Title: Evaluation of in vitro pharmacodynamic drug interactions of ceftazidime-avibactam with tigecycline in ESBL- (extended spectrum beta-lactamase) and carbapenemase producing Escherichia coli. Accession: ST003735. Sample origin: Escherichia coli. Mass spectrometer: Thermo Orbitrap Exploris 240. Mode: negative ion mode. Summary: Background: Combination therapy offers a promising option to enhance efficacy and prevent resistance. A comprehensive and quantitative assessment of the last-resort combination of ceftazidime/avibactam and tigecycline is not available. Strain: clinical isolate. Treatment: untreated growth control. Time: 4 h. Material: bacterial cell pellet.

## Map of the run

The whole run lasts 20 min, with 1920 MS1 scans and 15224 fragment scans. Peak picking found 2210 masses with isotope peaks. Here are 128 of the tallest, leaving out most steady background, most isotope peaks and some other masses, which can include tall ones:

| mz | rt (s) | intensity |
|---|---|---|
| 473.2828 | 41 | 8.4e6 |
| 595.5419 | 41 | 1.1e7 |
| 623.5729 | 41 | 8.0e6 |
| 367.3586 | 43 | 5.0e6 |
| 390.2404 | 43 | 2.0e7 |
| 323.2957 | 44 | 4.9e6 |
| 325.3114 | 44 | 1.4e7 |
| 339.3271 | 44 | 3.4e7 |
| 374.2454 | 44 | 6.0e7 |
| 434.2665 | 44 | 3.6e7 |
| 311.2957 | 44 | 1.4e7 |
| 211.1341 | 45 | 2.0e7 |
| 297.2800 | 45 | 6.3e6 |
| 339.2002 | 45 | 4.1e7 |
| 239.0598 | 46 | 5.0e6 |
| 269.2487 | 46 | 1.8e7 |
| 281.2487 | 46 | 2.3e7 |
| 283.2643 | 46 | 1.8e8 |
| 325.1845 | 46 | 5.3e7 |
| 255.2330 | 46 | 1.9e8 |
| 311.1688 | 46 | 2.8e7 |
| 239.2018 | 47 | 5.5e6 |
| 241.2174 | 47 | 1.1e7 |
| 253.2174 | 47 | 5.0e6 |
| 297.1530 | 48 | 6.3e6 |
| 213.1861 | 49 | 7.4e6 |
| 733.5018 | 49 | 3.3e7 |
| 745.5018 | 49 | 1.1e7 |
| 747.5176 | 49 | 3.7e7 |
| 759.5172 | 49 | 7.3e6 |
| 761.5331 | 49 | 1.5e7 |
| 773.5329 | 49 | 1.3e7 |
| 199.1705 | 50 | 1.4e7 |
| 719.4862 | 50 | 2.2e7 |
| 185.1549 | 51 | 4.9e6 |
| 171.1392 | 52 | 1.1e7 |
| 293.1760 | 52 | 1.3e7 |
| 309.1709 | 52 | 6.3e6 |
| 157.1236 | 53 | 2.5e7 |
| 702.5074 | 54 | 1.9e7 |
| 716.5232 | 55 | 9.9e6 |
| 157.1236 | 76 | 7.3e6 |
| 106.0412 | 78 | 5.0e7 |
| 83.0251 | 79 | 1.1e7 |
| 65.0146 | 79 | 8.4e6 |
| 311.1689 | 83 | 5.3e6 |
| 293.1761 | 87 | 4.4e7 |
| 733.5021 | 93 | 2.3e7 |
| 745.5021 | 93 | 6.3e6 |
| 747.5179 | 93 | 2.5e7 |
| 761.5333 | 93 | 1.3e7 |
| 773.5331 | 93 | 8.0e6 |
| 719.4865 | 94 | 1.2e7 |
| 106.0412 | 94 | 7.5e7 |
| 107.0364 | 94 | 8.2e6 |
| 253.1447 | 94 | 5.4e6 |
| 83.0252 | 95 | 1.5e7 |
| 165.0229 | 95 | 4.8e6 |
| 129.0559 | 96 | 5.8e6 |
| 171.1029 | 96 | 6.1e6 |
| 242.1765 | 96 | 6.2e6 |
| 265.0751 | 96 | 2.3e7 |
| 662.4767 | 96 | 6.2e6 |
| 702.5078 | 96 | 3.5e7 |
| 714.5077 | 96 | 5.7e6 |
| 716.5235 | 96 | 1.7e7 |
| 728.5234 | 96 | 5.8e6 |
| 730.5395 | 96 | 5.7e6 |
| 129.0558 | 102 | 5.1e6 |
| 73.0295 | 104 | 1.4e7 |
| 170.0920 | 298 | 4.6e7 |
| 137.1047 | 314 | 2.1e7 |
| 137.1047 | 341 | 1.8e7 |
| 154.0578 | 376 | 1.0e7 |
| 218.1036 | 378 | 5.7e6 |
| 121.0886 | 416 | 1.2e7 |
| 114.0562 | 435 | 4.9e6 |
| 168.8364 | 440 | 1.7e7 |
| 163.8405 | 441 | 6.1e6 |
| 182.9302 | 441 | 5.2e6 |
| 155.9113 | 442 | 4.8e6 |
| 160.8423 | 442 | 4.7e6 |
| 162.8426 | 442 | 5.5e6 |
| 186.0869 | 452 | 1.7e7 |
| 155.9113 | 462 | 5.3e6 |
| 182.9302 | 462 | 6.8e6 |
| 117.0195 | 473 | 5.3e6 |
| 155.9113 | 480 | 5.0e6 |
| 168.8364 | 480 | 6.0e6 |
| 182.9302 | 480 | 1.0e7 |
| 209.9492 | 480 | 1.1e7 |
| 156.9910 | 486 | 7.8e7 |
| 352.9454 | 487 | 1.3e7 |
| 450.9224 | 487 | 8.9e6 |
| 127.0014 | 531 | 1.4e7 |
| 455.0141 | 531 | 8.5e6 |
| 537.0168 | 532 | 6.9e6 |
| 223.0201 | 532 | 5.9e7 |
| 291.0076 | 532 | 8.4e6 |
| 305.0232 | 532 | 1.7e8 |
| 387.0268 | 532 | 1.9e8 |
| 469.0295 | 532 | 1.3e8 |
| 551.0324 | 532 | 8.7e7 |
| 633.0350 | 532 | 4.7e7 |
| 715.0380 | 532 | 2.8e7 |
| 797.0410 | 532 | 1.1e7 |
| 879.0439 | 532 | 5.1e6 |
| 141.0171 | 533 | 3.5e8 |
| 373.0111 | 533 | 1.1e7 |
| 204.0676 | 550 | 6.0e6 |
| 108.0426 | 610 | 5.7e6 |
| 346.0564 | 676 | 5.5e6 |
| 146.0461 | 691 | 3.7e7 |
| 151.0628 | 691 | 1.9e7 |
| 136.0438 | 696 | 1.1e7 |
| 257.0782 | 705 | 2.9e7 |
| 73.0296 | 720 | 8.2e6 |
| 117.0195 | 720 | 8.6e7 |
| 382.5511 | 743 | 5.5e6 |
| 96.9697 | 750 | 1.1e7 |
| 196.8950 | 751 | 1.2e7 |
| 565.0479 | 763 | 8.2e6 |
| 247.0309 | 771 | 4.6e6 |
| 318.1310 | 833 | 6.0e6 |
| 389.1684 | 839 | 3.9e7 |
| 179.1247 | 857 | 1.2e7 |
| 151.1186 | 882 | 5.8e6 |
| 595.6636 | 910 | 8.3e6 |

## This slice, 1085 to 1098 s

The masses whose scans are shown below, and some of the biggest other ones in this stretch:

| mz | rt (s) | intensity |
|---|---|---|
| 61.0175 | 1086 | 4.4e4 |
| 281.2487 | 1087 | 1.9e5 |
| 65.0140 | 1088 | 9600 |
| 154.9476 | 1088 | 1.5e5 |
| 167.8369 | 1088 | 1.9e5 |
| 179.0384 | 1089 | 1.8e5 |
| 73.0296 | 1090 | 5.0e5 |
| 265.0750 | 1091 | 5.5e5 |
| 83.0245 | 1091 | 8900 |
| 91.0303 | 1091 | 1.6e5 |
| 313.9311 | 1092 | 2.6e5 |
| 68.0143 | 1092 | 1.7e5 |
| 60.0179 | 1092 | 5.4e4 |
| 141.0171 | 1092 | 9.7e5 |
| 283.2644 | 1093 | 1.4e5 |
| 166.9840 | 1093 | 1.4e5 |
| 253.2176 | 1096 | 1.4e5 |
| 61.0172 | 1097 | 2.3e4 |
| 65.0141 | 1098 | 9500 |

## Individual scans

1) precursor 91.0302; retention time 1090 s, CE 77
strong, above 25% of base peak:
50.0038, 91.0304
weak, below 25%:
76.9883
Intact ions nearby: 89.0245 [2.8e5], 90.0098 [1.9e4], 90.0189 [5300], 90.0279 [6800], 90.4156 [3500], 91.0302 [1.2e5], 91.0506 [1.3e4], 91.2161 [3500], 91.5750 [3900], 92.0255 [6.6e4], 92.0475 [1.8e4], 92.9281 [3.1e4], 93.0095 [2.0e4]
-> Ion C5H3N2-, likely [M-H]- of C5H4N2; structure open. A better scan would help confirm this.
Peak formulas, by exact mass:
- 91.0304: precursor
- 50.0038: C3N-
Ranked candidates for C5H4N2 [M-H]-:
- Pyrrole-2-carbonitrile, N#Cc1ccc[nH]1, p=0.37
- 1H-pyrrole-3-carbonitrile, N#Cc1cc[nH]c1, p=0.06
- other, p=0.57

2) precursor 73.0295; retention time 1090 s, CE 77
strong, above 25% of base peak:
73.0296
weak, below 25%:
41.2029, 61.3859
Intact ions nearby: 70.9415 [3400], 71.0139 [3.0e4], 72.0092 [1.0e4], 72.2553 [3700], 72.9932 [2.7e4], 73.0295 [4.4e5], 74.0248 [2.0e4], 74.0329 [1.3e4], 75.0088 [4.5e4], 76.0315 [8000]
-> Best ion formula, uncertain: C3H5O2-. A better scan would help confirm this.

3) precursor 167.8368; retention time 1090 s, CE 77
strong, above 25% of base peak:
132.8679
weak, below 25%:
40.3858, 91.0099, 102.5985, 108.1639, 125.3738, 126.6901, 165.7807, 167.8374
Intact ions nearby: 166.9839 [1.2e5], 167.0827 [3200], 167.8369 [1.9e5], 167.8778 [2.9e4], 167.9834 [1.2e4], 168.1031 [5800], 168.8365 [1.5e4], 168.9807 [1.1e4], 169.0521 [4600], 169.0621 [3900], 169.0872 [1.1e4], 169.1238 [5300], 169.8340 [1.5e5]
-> Likely inorganic or metal-containing ion. A better scan would help confirm this.

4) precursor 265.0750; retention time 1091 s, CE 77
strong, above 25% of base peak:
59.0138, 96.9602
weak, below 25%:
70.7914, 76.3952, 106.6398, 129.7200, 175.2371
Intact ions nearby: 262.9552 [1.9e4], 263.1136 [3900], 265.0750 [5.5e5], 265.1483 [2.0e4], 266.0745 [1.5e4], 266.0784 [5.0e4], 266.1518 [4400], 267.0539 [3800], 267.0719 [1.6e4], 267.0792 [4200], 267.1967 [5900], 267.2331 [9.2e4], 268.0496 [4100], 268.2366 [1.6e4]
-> Best ion formula, uncertain: C10H17O6S-. A better scan would help confirm this.
Peak formulas, by exact mass:
- 96.9602: HO4S-
- 59.0138: C2H3O2-

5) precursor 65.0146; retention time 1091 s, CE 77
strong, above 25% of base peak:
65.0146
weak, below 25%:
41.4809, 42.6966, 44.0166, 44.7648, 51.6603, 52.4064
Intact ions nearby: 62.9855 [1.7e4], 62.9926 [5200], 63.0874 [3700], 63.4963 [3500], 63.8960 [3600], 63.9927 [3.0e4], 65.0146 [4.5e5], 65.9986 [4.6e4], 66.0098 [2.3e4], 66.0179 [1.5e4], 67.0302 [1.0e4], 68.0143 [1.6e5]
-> Composition C3HN2-; not identified further. A better scan would help confirm this.

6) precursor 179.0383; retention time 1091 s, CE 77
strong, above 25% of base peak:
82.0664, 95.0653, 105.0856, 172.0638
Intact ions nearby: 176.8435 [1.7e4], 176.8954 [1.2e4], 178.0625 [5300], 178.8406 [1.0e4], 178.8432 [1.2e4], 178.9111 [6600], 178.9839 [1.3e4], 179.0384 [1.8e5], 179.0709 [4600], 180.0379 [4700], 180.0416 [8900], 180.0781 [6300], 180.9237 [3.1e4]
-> Best ion formula, uncertain: C6H11O4S-. A better scan would help confirm this. Some main peaks are unassigned, so the spectrum may be mixed.

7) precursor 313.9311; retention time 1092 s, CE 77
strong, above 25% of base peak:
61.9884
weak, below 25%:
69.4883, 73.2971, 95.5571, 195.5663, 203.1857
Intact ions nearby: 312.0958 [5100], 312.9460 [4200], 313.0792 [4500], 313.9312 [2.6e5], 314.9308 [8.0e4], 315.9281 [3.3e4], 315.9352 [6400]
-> Likely inorganic or metal-containing ion. A better scan would help confirm this.

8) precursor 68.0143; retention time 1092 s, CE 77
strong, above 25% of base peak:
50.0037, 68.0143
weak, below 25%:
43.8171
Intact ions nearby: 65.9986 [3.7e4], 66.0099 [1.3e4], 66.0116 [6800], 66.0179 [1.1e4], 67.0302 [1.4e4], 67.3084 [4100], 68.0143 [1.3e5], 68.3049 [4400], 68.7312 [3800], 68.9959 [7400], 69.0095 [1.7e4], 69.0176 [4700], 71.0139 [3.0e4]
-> Ion C3H2NO-, likely [M-H]- of C3H3NO; structure open. A better scan would help confirm this.
Peak formulas, by exact mass:
- 68.0143: precursor
- 50.0037: C3N-
Ranked candidates for C3H3NO [M-H]-:
- 2-aminocycloprop-2-en-1-one, Nc1cc1=O, p=0.11
- Propiolamide, C#CC(N)=O, p=0.08
- 3-iminoprop-2-enal, N=C=CC=O, p=0.06
- Isoxazole, c1cnoc1, p=0.03
- other, p=0.72

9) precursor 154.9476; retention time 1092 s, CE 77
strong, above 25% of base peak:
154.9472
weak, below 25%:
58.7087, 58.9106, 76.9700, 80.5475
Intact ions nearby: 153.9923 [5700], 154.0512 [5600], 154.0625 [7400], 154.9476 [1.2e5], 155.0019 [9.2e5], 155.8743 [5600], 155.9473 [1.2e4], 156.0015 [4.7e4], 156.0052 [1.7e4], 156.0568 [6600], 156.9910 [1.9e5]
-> Best ion formula, uncertain: C2H3O4S2-. A better scan would help confirm this. The spectrum may be mixed.

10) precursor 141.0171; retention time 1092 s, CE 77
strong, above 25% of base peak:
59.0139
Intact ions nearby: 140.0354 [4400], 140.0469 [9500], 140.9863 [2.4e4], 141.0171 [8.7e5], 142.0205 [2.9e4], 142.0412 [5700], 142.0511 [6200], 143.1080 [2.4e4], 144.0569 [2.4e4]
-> Best ion formula, uncertain: C4H6NaO4-. This ion alone may not settle the call.
Peak formulas, by exact mass:
- 59.0139: C2H3O2-

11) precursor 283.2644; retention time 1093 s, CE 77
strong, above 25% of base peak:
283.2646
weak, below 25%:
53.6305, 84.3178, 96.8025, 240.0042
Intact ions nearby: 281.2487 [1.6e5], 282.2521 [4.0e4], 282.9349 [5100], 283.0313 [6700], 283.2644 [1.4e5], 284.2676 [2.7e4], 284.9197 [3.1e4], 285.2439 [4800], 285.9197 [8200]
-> Composition C18H35O2-; not identified further. A better scan would help confirm this.

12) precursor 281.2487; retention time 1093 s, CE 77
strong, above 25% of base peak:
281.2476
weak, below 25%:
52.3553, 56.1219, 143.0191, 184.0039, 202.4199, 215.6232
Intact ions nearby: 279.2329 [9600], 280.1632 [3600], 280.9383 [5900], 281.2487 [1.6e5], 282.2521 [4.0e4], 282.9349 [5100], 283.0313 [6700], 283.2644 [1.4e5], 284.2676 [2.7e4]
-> Composition C18H33O2-; not identified further. A better scan would help confirm this.

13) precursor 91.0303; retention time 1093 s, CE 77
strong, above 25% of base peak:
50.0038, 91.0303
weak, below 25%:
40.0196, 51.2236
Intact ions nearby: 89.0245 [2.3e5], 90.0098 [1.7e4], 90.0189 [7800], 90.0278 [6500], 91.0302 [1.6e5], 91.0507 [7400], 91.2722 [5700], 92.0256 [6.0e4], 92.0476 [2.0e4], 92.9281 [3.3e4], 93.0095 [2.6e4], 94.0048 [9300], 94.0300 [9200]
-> Composition C5H3N2-; not identified further. A better scan would help confirm this.
Peak formulas, by exact mass:
- 91.0303: precursor
- 50.0038: C3N-

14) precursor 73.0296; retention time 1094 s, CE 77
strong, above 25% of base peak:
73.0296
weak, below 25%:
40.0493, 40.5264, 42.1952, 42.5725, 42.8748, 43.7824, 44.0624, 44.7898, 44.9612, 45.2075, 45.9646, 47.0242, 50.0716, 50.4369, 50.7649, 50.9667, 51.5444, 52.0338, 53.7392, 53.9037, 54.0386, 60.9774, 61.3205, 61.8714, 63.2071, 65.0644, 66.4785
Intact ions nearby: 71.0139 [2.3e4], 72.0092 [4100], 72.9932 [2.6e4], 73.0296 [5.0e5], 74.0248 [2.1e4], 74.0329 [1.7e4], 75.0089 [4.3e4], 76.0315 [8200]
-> Best ion formula, uncertain: C3H5O2-.

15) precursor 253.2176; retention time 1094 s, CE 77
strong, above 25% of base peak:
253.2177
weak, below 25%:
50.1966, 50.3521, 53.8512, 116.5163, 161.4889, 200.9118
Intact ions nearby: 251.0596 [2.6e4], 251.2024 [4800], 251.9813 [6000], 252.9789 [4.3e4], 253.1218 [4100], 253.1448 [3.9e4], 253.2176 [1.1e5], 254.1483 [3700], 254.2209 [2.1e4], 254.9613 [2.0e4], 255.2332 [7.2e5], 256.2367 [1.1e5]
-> Composition C16H29O2-; not identified further. A better scan would help confirm this. Some main peaks are unassigned, so the spectrum may be mixed.

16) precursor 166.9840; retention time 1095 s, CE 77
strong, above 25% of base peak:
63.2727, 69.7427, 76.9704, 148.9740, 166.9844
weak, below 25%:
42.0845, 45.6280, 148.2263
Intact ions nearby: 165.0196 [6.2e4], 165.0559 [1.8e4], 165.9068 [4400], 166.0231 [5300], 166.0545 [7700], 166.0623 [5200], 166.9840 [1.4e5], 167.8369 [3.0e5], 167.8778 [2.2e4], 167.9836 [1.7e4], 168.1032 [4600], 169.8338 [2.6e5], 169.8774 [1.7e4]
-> Likely inorganic or metal-containing ion.

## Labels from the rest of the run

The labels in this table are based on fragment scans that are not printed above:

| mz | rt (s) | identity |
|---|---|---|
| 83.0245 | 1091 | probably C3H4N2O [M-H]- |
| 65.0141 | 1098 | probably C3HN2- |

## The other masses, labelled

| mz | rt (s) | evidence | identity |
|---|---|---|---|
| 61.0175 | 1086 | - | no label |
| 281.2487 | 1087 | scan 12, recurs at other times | probably C18H33O2- (perhaps background, or a peak's tail) |
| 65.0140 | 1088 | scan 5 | probably C3HN2- |
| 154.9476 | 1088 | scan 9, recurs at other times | tentatively C2H3O4S2- (the spectrum may be mixed) (perhaps background, or a peak's tail) |
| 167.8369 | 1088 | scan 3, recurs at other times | probably an inorganic or metal-containing ion (perhaps background, or a peak's tail) |
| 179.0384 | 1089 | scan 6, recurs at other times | tentatively C6H11O4S- (the spectrum may be mixed) (perhaps background, or a peak's tail) |
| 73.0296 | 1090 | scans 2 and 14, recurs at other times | tentatively C3H5O2- (perhaps background, or a peak's tail) |
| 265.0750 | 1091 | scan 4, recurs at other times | tentatively C10H17O6S- (perhaps background, or a peak's tail) |
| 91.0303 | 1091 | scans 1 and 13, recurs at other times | probably C5H4N2 [M-H]- (perhaps background, or a peak's tail) |
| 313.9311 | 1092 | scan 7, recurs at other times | probably an inorganic or metal-containing ion (perhaps background, or a peak's tail) |
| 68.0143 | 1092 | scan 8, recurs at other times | probably C3H3NO [M-H]- (perhaps background, or a peak's tail) |
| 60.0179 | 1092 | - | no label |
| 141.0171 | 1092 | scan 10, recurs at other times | tentatively C4H6NaO4- (perhaps background, or a peak's tail) |
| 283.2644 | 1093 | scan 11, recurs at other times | probably C18H35O2- (perhaps background, or a peak's tail) |
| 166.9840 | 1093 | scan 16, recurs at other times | probably an inorganic or metal-containing ion (perhaps background, or a peak's tail) |
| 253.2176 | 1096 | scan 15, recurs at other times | probably C16H29O2- (the spectrum may be mixed) (perhaps background, or a peak's tail) |
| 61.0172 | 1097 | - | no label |